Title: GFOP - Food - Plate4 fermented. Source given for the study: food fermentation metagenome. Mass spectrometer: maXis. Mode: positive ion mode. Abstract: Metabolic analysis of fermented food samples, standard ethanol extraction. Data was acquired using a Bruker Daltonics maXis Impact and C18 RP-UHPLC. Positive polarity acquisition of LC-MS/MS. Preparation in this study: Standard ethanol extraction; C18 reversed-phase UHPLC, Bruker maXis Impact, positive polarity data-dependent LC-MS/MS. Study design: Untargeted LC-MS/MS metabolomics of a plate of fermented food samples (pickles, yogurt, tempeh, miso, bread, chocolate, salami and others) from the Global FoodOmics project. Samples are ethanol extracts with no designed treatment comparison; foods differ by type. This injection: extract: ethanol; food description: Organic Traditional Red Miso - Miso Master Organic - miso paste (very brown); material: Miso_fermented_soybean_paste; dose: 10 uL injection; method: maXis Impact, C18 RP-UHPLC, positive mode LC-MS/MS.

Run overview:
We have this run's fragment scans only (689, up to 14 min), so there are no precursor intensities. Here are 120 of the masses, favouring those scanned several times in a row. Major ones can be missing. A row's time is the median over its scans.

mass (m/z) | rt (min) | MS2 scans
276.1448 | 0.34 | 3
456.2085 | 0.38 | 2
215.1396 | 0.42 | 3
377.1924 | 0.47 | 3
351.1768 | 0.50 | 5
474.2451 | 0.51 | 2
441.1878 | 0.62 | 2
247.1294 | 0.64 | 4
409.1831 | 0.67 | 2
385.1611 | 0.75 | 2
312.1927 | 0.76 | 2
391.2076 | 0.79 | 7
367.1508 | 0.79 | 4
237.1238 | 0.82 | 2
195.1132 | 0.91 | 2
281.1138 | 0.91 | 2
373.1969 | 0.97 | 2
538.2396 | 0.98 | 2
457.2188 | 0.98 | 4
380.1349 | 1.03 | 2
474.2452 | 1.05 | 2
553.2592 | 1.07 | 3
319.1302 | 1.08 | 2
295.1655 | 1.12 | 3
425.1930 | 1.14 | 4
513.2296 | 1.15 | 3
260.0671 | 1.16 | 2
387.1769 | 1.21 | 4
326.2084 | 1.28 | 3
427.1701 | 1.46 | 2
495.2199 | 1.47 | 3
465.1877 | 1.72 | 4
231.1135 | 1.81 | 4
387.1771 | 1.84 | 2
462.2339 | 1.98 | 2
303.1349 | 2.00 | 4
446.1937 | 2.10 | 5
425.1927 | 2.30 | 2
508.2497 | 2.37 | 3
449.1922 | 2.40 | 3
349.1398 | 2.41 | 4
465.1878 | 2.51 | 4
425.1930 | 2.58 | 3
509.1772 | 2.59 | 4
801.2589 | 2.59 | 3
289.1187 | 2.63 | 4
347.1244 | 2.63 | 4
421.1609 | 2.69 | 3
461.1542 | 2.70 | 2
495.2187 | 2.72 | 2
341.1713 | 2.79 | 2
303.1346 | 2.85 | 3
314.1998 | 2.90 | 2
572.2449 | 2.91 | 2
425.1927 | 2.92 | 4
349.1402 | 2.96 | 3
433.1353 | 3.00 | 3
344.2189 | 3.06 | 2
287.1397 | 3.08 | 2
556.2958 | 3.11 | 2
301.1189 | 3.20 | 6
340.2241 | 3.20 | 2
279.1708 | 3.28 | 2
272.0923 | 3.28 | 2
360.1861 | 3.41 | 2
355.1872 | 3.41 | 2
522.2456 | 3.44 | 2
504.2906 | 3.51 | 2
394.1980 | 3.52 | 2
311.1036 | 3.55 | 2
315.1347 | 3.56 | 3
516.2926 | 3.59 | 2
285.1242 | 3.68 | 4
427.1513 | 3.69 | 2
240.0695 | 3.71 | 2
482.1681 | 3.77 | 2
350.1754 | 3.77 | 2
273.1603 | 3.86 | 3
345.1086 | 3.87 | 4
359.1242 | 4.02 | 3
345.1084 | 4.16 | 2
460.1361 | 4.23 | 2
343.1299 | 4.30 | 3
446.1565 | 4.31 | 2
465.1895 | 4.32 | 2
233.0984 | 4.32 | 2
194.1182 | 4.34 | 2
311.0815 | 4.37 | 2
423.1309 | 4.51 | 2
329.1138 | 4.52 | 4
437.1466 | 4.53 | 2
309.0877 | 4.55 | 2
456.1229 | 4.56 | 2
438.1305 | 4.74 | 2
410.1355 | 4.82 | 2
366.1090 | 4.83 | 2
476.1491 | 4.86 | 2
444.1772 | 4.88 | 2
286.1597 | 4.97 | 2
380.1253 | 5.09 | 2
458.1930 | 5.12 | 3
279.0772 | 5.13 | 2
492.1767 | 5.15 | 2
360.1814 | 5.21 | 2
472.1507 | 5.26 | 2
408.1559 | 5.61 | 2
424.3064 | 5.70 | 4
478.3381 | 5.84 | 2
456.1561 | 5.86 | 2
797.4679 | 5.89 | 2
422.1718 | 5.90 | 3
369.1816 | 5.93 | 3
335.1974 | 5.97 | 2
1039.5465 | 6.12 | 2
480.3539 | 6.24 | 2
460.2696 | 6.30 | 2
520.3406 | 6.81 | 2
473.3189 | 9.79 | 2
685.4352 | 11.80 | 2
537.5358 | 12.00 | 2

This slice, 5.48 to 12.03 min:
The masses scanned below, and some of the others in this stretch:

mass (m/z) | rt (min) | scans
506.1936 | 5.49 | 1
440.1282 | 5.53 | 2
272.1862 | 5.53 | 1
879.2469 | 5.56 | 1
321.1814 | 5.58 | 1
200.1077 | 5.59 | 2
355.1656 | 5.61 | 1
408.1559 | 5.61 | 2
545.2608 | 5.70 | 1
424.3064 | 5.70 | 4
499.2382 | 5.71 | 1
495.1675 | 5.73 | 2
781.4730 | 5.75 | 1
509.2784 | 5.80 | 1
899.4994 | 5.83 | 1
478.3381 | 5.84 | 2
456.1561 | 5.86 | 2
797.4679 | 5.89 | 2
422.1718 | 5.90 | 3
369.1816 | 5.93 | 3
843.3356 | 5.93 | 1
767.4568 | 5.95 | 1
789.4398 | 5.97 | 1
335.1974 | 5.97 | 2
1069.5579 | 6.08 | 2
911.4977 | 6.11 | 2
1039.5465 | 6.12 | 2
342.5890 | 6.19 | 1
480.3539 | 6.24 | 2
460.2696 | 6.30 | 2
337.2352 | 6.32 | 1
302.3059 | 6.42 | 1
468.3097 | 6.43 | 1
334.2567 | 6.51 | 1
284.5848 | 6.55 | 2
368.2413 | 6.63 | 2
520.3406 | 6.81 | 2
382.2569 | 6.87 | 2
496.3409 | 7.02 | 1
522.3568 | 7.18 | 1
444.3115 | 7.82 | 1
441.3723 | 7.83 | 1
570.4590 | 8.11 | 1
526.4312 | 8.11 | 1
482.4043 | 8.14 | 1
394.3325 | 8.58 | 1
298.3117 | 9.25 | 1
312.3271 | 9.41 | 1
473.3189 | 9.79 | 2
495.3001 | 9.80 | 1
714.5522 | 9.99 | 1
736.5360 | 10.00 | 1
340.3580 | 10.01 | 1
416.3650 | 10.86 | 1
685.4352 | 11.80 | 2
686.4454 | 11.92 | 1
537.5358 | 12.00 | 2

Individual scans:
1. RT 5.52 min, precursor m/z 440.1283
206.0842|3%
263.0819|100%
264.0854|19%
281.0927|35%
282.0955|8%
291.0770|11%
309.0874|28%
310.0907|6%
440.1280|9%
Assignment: Ion formula C22H22N3O5S+; adduct and structure open.
Assigned peaks: 263.0819 = C16H11N2O2+; 281.0927 = C16H13N2O3+; 291.0770 = C17H11N2O3+; 309.0874 = C17H13N2O4+; 440.1280 = C22H22N3O5S+ precursor

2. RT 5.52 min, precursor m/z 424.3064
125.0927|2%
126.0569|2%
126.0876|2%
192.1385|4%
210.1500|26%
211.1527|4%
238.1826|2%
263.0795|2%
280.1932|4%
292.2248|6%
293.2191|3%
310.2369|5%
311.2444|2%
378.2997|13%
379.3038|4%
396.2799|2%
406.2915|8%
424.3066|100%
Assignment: Ion formula C24H42NO5+; adduct and structure open.

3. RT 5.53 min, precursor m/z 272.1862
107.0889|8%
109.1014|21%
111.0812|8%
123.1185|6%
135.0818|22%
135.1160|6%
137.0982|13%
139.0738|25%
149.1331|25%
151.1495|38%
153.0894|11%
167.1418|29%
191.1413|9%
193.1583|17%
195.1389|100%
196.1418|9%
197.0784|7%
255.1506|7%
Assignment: Fragments with one fitting formula: 149.1331 C11H17+, 111.0812 C7H11O+, 109.1014 C8H13+. Formula: undetermined. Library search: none.

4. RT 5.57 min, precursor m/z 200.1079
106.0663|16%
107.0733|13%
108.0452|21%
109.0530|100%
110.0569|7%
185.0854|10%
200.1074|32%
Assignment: C13H14NO+; most likely C13H13NO as [M+H]+. No structure assigned. Likely class: Benzene and substituted derivatives. A better scan would help confirm this.
Assigned peaks: 106.0663 = C7H8N+ (C6H6O lost); 107.0733 = C7H9N+•; 108.0452 = C6H6NO+ (C7H8 lost); 109.0530 = C6H7NO+•; 200.1074 = C13H14NO+ precursor

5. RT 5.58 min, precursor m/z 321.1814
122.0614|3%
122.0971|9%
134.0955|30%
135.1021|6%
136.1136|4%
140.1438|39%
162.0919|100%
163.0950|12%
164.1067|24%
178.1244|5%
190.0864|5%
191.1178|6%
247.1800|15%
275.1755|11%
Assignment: C17H25N2O4+; most likely C17H24N2O4 as [M+H]+. No structure assigned. Likely class: Carboxylic acids and derivatives.
Assigned peaks: 122.0971 = C8H12N+; 135.1021 = C6H15O3+; 140.1438 = C9H18N+; 162.0919 = C10H12NO+; 164.1067 = C10H14NO+; 190.0864 = C11H12NO2+; 191.1178 = C11H15N2O+; 275.1755 = C16H23N2O2+ (CH2O2 lost)

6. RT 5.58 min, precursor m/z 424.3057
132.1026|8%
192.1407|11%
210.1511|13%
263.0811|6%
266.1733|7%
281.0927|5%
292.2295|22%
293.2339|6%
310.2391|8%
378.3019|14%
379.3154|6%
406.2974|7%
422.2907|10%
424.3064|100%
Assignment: Tentative composition C24H42NO5+. A better scan would help confirm this.

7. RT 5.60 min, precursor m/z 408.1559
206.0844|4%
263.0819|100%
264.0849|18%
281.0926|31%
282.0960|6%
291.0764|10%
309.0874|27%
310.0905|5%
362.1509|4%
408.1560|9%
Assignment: C22H22N3O5+; most likely C22H21N3O5 as [M+H]+. No structure assigned.
Structure candidates for C22H21N3O5 [M+H]+, most likely first: CC(C)C(NC(=O)c1cc2c([nH]c3ccccc32)c(-c2ccc(CO)o2)n1)C(=O)O (in silico) 23%; none of these 77%
Assigned peaks: 263.0819 = C16H11N2O2+; 281.0926 = C16H13N2O3+; 291.0764 = C17H11N2O3+; 309.0874 = C17H13N2O4+ (C5H9NO lost); 362.1509 = C21H20N3O3+ (CH2O2 lost); 408.1560 = C22H22N3O5+ precursor

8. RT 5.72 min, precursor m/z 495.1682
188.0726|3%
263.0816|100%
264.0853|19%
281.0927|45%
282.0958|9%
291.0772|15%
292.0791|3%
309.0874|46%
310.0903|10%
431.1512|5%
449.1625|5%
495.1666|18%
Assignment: C28H23N4O5+; most likely C28H22N4O5 as [M+H]+. No structure assigned.
Structure candidates for C28H22N4O5 [M+H]+, most likely first: O=C(NC(Cc1c[nH]c2ccccc12)C(=O)O)c1cc2c([nH]c3ccccc32)c(-c2ccc(CO)o2)n1 (in silico) 19%; none of these 81%
Assigned peaks: 263.0816 = C16H11N2O2+; 281.0927 = C16H13N2O3+; 291.0772 = C17H11N2O3+; 309.0874 = C17H13N2O4+; 431.1512 = C27H19N4O2+ (CH2O2 + H2O lost); 449.1625 = C27H21N4O3+ (CH2O2 lost); 495.1666 = C28H23N4O5+ precursor

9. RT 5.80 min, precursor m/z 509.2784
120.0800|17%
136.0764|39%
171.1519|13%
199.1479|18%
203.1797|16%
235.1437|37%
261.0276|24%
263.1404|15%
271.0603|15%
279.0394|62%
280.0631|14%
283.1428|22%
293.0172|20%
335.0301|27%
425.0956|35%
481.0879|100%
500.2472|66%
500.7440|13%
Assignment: Fragments with one fitting formula: 136.0764 C8H10NO+. Commonly read as 136.0764 (tyrosine immonium), though other structures fit. Formula: undetermined. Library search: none.

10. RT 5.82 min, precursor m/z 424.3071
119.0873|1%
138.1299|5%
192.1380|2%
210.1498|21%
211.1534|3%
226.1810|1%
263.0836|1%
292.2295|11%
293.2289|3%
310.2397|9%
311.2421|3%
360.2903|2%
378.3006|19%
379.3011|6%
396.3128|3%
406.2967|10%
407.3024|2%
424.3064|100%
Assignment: C24H42NO5+; most likely C24H41NO5 as [M+H]+. No structure assigned.
Assigned peaks: 192.1380 = C12H18NO+; 210.1498 = C12H20NO2+; 226.1810 = C13H24NO2+; 310.2397 = C18H32NO3+; 360.2903 = C23H38NO2+ (CH2O2 + H2O lost); 378.3006 = C23H40NO3+ (CH2O2 lost); 396.3128 = C23H42NO4+ (CO lost); 406.2967 = C24H40NO4+ (H2O lost); 424.3064 = C24H42NO5+ precursor

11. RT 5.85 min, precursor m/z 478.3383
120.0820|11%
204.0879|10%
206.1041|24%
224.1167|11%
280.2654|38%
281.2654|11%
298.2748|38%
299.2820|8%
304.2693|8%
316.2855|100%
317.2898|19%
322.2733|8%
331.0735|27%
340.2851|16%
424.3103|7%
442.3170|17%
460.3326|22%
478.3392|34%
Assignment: C24H48NO8+; most likely C24H47NO8 as [M+H]+. No structure assigned. A better scan would help confirm this.
Assigned peaks: 120.0820 = C8H10N+; 204.0879 = C8H14NO5+; 298.2748 = C18H36NO2+; 316.2855 = C18H38NO3+; 340.2851 = C20H38NO3+; 442.3170 = C24H44NO6+ (2 H2O lost); 478.3392 = C24H48NO8+ precursor

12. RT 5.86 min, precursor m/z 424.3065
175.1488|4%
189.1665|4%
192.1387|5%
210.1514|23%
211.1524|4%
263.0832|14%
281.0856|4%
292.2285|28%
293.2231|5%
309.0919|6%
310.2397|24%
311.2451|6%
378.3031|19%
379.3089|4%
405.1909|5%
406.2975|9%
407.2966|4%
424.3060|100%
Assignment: Ion formula C24H42NO5+; adduct and structure open.

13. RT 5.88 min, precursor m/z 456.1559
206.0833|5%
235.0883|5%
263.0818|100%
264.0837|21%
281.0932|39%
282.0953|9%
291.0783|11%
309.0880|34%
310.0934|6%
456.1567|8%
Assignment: C26H22N3O5+; most likely C26H21N3O5 as [M+H]+. No structure assigned.
Structure candidates for C26H21N3O5 [M+H]+, most likely first: O=C(NC(Cc1ccccc1)C(=O)O)c1cc2c([nH]c3ccccc32)c(-c2ccc(CO)o2)n1 (in silico) 21%; none of these 79%
Assigned peaks: 235.0883 = C15H11N2O+; 263.0818 = C16H11N2O2+; 281.0932 = C16H13N2O3+; 291.0783 = C17H11N2O3+; 309.0880 = C17H13N2O4+; 456.1567 = C26H22N3O5+ precursor

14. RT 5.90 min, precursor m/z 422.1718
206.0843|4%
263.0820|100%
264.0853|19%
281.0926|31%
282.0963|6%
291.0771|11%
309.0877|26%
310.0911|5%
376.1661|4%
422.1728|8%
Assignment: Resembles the [M+H]+ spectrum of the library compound (CC(C)CC(NC(=O)c1cc(-c2ccccn2)nc2ccccc12)C(=O)O, m/z 364.1656); the precursor differs by +C2H2O2. That gives C23H23N3O5 ([M+H]+). The link is tentative.
Assigned peaks: 263.0820 = C16H11N2O2+; 281.0926 = C16H13N2O3+; 291.0771 = C17H11N2O3+; 309.0877 = C17H13N2O4+; 376.1661 = C22H22N3O3+ (CH2O2 lost); 422.1728 = C23H24N3O5+ precursor

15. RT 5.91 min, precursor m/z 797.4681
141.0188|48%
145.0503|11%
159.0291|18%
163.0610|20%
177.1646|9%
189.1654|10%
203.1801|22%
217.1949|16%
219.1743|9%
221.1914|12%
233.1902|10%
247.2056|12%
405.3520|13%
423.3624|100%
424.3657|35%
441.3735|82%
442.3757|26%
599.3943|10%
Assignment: Tentatively Soyasaponin III, CC1(C)CC(O)C2(C)CCC3(C)C(=CCC4C5(C)CCC(OC6OC(C(=O)O)C(O)C(O)C6OC6OC(CO)C(O)C(O)C6O)C(C)(CO)C5CCC43C)C2C1 or a related isomer (C42H68O14, [M+H]+). Likely class: Prenol lipids.
Assigned peaks: 141.0188 = C6H5O4+; 145.0503 = C6H9O4+; 159.0291 = C6H7O5+; 163.0610 = C6H11O5+; 177.1646 = C13H21+; 203.1801 = C15H23+; 217.1949 = C16H25+; 219.1743 = C15H23O+; 221.1914 = C15H25O+; 233.1902 = C16H25O+; 247.2056 = C17H27O+; 405.3520 = C30H45+; 423.3624 = C30H47O+; 441.3735 = C30H49O2+; 599.3943 = C36H55O7+

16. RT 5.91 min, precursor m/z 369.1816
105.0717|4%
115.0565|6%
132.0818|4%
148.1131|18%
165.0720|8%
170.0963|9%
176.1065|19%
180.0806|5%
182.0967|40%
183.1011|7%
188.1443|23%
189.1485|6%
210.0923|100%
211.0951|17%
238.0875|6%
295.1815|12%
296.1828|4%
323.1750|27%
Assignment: C21H25N2O4+; most likely C21H24N2O4 as [M+H]+. No structure assigned. Likely class: Carboxylic acids and derivatives.
Assigned peaks: 132.0818 = C9H10N+; 148.1131 = C10H14N+; 170.0963 = C12H12N+; 180.0806 = C13H10N+; 182.0967 = C13H12N+; 188.1443 = C13H18N+; 210.0923 = C14H12NO+; 238.0875 = C15H12NO2+; 295.1815 = C19H23N2O+ (C2H2O3 lost)

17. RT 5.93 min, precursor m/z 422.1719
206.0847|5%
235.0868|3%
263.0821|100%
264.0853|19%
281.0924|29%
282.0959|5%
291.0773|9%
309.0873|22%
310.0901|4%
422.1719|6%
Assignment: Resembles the [M+H]+ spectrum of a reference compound (CC(C)CC(NC(=O)c1cc(-c2ccccn2)nc2ccccc12)C(=O)O, m/z 364.1656); the precursor differs by +C2H2O2. So [M+H]+ of C23H23N3O5. The formula is firmer than the structure.
Assigned peaks: 235.0868 = C15H11N2O+; 263.0821 = C16H11N2O2+; 281.0924 = C16H13N2O3+; 291.0773 = C17H11N2O3+; 309.0873 = C17H13N2O4+; 422.1719 = C23H24N3O5+ precursor

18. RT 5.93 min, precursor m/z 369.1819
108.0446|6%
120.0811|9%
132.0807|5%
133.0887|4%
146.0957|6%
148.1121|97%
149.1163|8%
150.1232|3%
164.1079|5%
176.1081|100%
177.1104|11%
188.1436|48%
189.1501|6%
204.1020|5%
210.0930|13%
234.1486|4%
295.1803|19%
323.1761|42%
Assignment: C21H25N2O4+; most likely C21H24N2O4 as [M+H]+. No structure assigned. Likely class: Carboxylic acids and derivatives.
Assigned peaks: 108.0446 = C6H6NO+; 120.0811 = C8H10N+; 132.0807 = C9H10N+; 148.1121 = C10H14N+; 164.1079 = C10H14NO+; 176.1081 = C11H14NO+; 188.1436 = C13H18N+; 204.1020 = C12H14NO2+; 210.0930 = C14H12NO+; 323.1761 = C20H23N2O2+ (CH2O2 lost)

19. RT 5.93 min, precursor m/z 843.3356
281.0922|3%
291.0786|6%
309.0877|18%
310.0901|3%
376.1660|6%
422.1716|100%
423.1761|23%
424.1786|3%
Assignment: Appears at about the same time as scan 14, and together they fit one molecule, C23H23N3O5, as [M+H]+ there and [2M+H]+ here. That would make the ion C46H47N6O10+.
Assigned peaks: 291.0786 = C5H15N4O10+; 309.0877 = C17H13N2O4+; 376.1660 = C22H22N3O3+; 422.1716 = C23H24N3O5+

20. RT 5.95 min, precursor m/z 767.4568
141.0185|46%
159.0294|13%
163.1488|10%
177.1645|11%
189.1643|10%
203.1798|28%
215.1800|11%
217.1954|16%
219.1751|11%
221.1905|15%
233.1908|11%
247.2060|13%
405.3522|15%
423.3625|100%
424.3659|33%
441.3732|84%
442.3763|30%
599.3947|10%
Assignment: [M+H]+ of C41H66O13; probably Soyasaponin IV, CC1(C)CC(O)C2(C)CCC3(C)C(=CCC4C5(C)CCC(OC6OC(C(=O)O)C(O)C(O)C6OC6OCC(O)C(O)C6O)C(C)(CO)C5CCC43C)C2C1 or a near isomer.
Structure candidates for C41H66O13 [M+H]+, most likely first: Soyasaponin IV, CC1(C)CC(O)C2(C)CCC3(C)C(=CCC4C5(C)CCC(OC6OC(C(=O)O)C(O)C(O)C6OC6OCC(O)C(O)C6O)C(C)(CO)C5CCC43C)C2C1 31%; CC1(C)CC(O)C2(C)CCC3(C)C(=CCC4C5(C)CCC(OC6OC(C(=O)O)C(O)C(O)C6OC6OC(CO)C(O)C6O)C(C)(CO)C5CCC43C)C2C1 5%; none of these 64%
Assigned peaks: 141.0185 = C6H5O4+; 159.0294 = C6H7O5+; 163.1488 = C12H19+; 177.1645 = C13H21+; 189.1643 = C14H21+; 203.1798 = C15H23+; 215.1800 = C16H23+; 217.1954 = C16H25+; 219.1751 = C15H23O+; 221.1905 = C15H25O+; 233.1908 = C16H25O+; 247.2060 = C17H27O+; 405.3522 = C30H45+; 423.3625 = C30H47O+; 441.3732 = C30H49O2+; 599.3947 = C36H55O7+

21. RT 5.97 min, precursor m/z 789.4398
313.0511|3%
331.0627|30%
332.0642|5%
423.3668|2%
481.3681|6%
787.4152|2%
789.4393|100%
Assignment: Comes out with scan 20, and together they fit one molecule, C41H66O13, as [M+H]+ there and [M+Na]+ here. The ion is then C41H66NaO13+.

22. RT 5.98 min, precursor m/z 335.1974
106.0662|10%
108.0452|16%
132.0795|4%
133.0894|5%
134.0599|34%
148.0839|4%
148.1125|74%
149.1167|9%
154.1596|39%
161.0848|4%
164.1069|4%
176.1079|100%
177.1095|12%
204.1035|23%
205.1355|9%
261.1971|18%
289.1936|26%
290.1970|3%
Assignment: C18H27N2O4+; most likely C18H26N2O4 as [M+H]+. No structure assigned. Likely class: Carboxylic acids and derivatives.
Assigned peaks: 106.0662 = C7H8N+; 108.0452 = C6H6NO+; 134.0599 = C8H8NO+; 148.1125 = C10H14N+; 154.1596 = C10H20N+; 176.1079 = C11H14NO+; 204.1035 = C12H14NO2+; 261.1971 = C16H25N2O+ (C2H2O3 lost)

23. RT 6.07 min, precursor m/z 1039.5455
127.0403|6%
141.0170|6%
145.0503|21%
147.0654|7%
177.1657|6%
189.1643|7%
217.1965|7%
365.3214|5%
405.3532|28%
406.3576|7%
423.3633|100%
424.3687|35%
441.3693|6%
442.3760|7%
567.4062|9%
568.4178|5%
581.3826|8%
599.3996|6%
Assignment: Tentative composition C53H83O20+. Another ion of the same compound would help confirm this.
Assigned peaks: 127.0403 = C6H7O3+; 145.0503 = C6H9O4+; 147.0654 = C6H11O4+; 189.1643 = C14H21+; 217.1965 = C16H25+; 365.3214 = C27H41+; 405.3532 = C30H45+; 423.3633 = C30H47O+

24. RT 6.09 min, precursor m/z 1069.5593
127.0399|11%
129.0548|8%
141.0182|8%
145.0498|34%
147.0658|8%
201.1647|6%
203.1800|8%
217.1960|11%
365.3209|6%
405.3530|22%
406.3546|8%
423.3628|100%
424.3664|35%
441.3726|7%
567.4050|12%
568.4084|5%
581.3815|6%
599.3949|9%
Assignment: [M+H]+ of C54H84O21; probably Soyasaponin bg, CC1=C(O)C(=O)CC(OC2CC(C)(C)CC3C4=CCC5C6(C)CCC(OC7OC(C(=O)O)C(O)C(O)C7OC7OC(CO)C(O)C(O)C7OC7OC(C)C(O)C(O)C7O)C(C)(CO)C6CCC5(C)C4(C)CCC23C)O1 or a near isomer.
Assigned peaks: 127.0399 = C6H7O3+; 129.0548 = C6H9O3+; 141.0182 = C6H5O4+; 145.0498 = C6H9O4+; 147.0658 = C6H11O4+; 201.1647 = C15H21+; 203.1800 = C15H23+; 217.1960 = C16H25+; 365.3209 = C27H41+; 405.3530 = C30H45+; 423.3628 = C30H47O+; 441.3726 = C30H49O2+; 599.3949 = C36H55O7+

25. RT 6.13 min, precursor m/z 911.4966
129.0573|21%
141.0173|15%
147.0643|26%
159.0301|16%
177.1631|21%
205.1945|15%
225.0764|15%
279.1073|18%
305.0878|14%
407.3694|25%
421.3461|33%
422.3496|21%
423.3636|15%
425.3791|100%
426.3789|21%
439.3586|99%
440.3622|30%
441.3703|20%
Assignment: Formula: undetermined. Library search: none.

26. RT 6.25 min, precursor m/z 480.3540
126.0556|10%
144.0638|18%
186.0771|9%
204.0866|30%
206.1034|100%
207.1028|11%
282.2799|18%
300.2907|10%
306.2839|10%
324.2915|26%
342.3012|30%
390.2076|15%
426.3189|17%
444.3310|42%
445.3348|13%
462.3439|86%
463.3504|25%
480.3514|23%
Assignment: C24H50NO8+; most likely C24H49NO8 as [M+H]+. No structure assigned.
Assigned peaks: 126.0556 = C6H8NO2+; 186.0771 = C8H12NO4+; 204.0866 = C8H14NO5+; 206.1034 = C8H16NO5+; 207.1028 = C12H15O3+; 282.2799 = C18H36NO+; 300.2907 = C18H38NO2+; 342.3012 = C20H40NO3+; 462.3439 = C24H48NO7+ (H2O lost); 480.3514 = C24H50NO8+ precursor

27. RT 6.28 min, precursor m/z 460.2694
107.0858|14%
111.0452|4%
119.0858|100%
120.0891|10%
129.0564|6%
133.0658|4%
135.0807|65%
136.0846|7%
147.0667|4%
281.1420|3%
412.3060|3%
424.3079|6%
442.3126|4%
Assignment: Fragments with one fitting formula: 135.0807 C9H11O+, 119.0858 C9H11+, 107.0858 C8H11+. Formula: undetermined. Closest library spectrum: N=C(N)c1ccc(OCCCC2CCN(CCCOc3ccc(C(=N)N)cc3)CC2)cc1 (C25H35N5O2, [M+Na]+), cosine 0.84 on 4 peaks; too weak to name it.

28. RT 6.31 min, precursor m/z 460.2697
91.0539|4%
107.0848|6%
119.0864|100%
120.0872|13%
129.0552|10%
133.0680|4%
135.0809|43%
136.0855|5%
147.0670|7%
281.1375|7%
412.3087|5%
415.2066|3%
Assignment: Fragments with one fitting formula: 147.0670 C7H7N4+, 135.0809 C9H11O+, 129.0552 C6H9O3+, 119.0864 C9H11+. Formula: undetermined. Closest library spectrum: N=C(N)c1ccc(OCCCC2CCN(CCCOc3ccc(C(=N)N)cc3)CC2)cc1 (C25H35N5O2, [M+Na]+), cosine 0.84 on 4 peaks; too weak to name it.

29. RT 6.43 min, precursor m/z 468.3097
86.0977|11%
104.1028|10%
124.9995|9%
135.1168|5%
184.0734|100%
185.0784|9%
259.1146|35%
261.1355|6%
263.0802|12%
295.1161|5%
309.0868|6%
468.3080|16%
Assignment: Ion formula C22H47NO7P+; adduct and structure open. Likely class: Glycerophospholipids. A better scan would help confirm this.
Assigned peaks: 124.9995 = C2H6O4P+; 135.1168 = C10H15+; 184.0734 = C5H15NO4P+; 468.3080 = C22H47NO7P+ precursor

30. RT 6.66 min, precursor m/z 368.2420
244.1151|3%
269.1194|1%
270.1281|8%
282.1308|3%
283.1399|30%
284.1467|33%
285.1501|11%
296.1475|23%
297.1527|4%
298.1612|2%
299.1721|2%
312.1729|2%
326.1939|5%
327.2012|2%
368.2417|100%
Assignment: Tentative composition C24H34NS+.
Assigned peaks: 283.1399 = C18H21NS+•; 284.1467 = C18H22NS+ (C6H12 lost); 296.1475 = C19H22NS+ (C5H12 lost); 326.1939 = C21H28NS+ (C3H6 lost); 368.2417 = C24H34NS+ precursor

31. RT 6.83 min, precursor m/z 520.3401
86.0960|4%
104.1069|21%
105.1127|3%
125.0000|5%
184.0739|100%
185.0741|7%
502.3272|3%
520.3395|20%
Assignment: Fragments are those of a lysophosphatidylcholine. Mass fits LPC 18:2, C26H50NO7P, as [M+H]+. Double-bond position and branching are not determined.
Assigned peaks: 86.0960 = C5H12N+; 104.1069 = C5H14NO+; 125.0000 = C2H6O4P+; 184.0739 = C5H15NO4P+; 520.3395 = C26H51NO7P+ precursor

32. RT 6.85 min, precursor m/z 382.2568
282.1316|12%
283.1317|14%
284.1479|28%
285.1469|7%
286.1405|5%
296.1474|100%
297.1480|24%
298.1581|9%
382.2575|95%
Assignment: Formula: undetermined. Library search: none.

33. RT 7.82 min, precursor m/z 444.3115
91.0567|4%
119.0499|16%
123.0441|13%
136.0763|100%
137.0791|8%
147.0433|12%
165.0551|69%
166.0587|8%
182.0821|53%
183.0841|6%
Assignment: FA 18:2 amide of tyrosine, C27H41NO4, [M+H]+ (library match). Double-bond position and branching are not determined. Belongs to N-acyl amide.
Assigned peaks: 119.0499 = C8H7O+; 123.0441 = C7H7O2+; 136.0763 = C8H10NO+; 165.0551 = C9H9O3+; 182.0821 = C9H12NO3+

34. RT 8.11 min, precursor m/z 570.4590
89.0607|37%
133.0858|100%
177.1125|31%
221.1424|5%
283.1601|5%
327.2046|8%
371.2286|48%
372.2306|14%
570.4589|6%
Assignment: C29H64NO9+; most likely C29H60O9 as [M+NH4]+. No structure assigned. Likely class: Organooxygen compounds.
Structure candidates for C29H60O9 [M+NH4]+, most likely first: CCCCCCCCCCCC(C)OCCOCCOCCOCCOCCOCCOCCOCCO 26%; CCCCCCCCCCCCCOCCOCCOCCOCCOCCOCCOCCOCCO 14%; CCCCCCCCCCC(CC)OCCOCCOCCOCCOCCOCCOCCOCCO (in silico) 4%; CCCCCCC(CCCCCC)OCCOCCOCCOCCOCCOCCOCCOCCO (in silico) 3%; none of these 53%
Assigned peaks: 89.0607 = C4H9O2+; 133.0858 = C6H13O3+; 177.1125 = C8H17O4+; 371.2286 = C16H35O9+; 570.4589 = C29H64NO9+ precursor

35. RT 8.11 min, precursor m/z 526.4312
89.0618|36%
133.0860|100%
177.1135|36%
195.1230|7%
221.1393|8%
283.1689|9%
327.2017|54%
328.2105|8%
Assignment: C27H60NO8+; most likely C27H56O8 as [M+NH4]+. No structure assigned. Likely class: Organooxygen compounds.
Structure candidates for C27H56O8 [M+NH4]+, most likely first: CCCCCCCCCCCCCOCCOCCOCCOCCOCCOCCOCCO 19%; CCCCCCCCCCCC(C)OCCOCCOCCOCCOCCOCCOCCO (in silico) 10%; none of these 71%
Assigned peaks: 195.1230 = C8H19O5+; 327.2017 = C14H31O8+

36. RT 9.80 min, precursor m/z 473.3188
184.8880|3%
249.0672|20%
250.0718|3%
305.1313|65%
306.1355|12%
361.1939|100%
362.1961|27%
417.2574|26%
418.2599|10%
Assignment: C29H46O3P+; most likely C29H45O3P as [M+H]+. No structure assigned. Likely class: Benzene and substituted derivatives.
Structure candidates for C29H45O3P [M+H]+, most likely first: CC(C)(C)c1ccc(OP(C)(=O)Oc2ccc(C(C)(C)C)cc2C(C)(C)C)c(C(C)(C)C)c1 25%; bis(2,4-ditert-butylphenyl) methyl phosphite, COP(Oc1ccc(C(C)(C)C)cc1C(C)(C)C)Oc1ccc(C(C)(C)C)cc1C(C)(C)C 14%; Cc1cc(C(C)(C)C)c(OP(O)Oc2ccc(C(C)(C)C)cc2C(C)(C)C)c(C(C)(C)C)c1 11%; none of these 50%
Assigned peaks: 305.1313 = C17H22O3P+; 361.1939 = C21H30O3P+; 417.2574 = C25H38O3P+ (C4H8 lost)

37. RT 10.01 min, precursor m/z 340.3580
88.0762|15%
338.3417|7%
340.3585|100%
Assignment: C22H46NO+; most likely C22H45NO as [M+H]+. No structure assigned.
Structure candidates for C22H45NO [M+H]+, most likely first: 4-octadecylmorpholine, CCCCCCCCCCCCCCCCCCN1CCOCC1 15%; N-octadecylbutanamide, CCCCCCCCCCCCCCCCCCNC(=O)CCC 4%; none of these 81%
Assigned peaks: 88.0762 = C4H10NO+; 340.3585 = C22H46NO+ precursor

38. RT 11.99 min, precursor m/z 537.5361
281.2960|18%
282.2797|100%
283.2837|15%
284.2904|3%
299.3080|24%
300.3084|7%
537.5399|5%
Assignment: Tentatively N-[2-(hexadecanoylamino)ethyl]hexadecanamide, CCCCCCCCCCCCCCCC(=O)NCCNC(=O)CCCCCCCCCCCCCCC or a related isomer (C34H68N2O2, [M+H]+). Likely class: Fatty Acyls.
Assigned peaks: 281.2960 = C18H37N2+; 282.2797 = C18H36NO+; 537.5399 = C34H69N2O2+ precursor

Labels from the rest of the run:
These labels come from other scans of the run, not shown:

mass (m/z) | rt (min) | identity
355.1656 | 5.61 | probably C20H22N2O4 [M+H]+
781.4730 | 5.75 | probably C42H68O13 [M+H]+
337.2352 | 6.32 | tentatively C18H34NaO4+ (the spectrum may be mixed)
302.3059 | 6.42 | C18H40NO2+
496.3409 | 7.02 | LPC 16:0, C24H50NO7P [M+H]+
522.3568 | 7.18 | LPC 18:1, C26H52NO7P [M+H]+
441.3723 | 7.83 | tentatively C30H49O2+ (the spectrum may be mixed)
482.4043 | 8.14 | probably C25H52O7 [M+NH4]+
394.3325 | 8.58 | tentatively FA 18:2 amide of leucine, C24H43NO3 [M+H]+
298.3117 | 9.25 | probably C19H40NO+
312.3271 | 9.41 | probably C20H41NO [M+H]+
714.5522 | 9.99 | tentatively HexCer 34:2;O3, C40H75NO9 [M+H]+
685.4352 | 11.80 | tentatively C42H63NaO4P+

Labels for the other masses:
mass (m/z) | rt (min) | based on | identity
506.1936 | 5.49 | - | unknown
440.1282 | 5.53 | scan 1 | C22H22N3O5S+
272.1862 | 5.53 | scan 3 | unknown
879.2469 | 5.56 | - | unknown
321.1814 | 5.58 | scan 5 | probably C17H24N2O4 [M+H]+
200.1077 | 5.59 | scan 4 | probably C13H13NO [M+H]+
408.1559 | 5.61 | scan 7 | probably C22H21N3O5 [M+H]+
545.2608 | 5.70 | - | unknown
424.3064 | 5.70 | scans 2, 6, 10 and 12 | probably C24H41NO5 [M+H]+
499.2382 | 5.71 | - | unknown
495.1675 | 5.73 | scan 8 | probably C28H22N4O5 [M+H]+
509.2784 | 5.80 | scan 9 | unknown
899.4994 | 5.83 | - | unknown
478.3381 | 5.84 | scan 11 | probably C24H47NO8 [M+H]+
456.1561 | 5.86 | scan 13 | probably C26H21N3O5 [M+H]+
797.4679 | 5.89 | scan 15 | tentatively Soyasaponin III or an isomer, C42H68O14 [M+H]+
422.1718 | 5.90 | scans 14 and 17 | probably C23H23N3O5 [M+H]+
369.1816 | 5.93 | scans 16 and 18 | probably C21H24N2O4 [M+H]+
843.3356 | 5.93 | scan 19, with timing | probably [2M+H]+ of the molecule that gives 422.1718 (C23H23N3O5)
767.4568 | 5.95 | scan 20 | likely Soyasaponin IV or an isomer, C41H66O13 [M+H]+
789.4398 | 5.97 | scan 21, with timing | probably [M+Na]+ of the molecule that gives 767.4568 (likely Soyasaponin IV or an isomer)
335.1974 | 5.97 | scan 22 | probably C18H26N2O4 [M+H]+
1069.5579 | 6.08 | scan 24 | likely Soyasaponin bg or an isomer, C54H84O21 [M+H]+
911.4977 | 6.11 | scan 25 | unknown
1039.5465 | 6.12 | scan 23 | tentatively C53H83O20+
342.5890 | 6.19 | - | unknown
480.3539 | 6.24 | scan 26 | probably C24H49NO8 [M+H]+
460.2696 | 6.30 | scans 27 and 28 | unknown
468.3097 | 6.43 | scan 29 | probably C22H47NO7P+
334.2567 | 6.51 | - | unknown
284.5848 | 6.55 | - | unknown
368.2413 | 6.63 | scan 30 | tentatively C24H34NS+
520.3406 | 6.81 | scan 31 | LPC 18:2, C26H50NO7P [M+H]+
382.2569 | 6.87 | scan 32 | unknown
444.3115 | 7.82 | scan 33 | putatively FA 18:2 amide of tyrosine, C27H41NO4 [M+H]+
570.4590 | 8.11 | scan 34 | probably C29H60O9 [M+NH4]+
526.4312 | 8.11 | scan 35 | probably C27H56O8 [M+NH4]+
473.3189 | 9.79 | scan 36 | probably C29H45O3P [M+H]+
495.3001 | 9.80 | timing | probably [M+Na]+ of the molecule that gives 473.3189 (C29H45O3P)
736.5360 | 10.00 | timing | probably [M+Na]+ of the molecule that gives 714.5522 (tentatively HexCer 34:2;O3)
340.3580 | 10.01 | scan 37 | probably C22H45NO [M+H]+
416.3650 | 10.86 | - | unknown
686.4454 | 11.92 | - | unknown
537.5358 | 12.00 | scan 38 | tentatively N-[2-(hexadecanoylamino)ethyl]hexadecanamide or an isomer, C34H68N2O2 [M+H]+, usually a lab contaminant

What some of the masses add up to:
- At 5.90 min, 2 masses probably come from one molecule, C23H23N3O5: 422.1718 [M+H]+ and 843.3356 [2M+H]+.
- At 5.95 min, 2 masses probably come from one molecule, likely Soyasaponin IV or an isomer (C41H66O13): 767.4568 [M+H]+ and 789.4398 [M+Na]+.
- At 9.79 min, 2 masses probably come from one molecule, C29H45O3P: 473.3189 [M+H]+ and 495.3001 [M+Na]+.
- At 9.99 min, 2 masses probably come from one molecule, tentatively HexCer 34:2;O3 (C40H75NO9): 714.5522 [M+H]+ and 736.5360 [M+Na]+.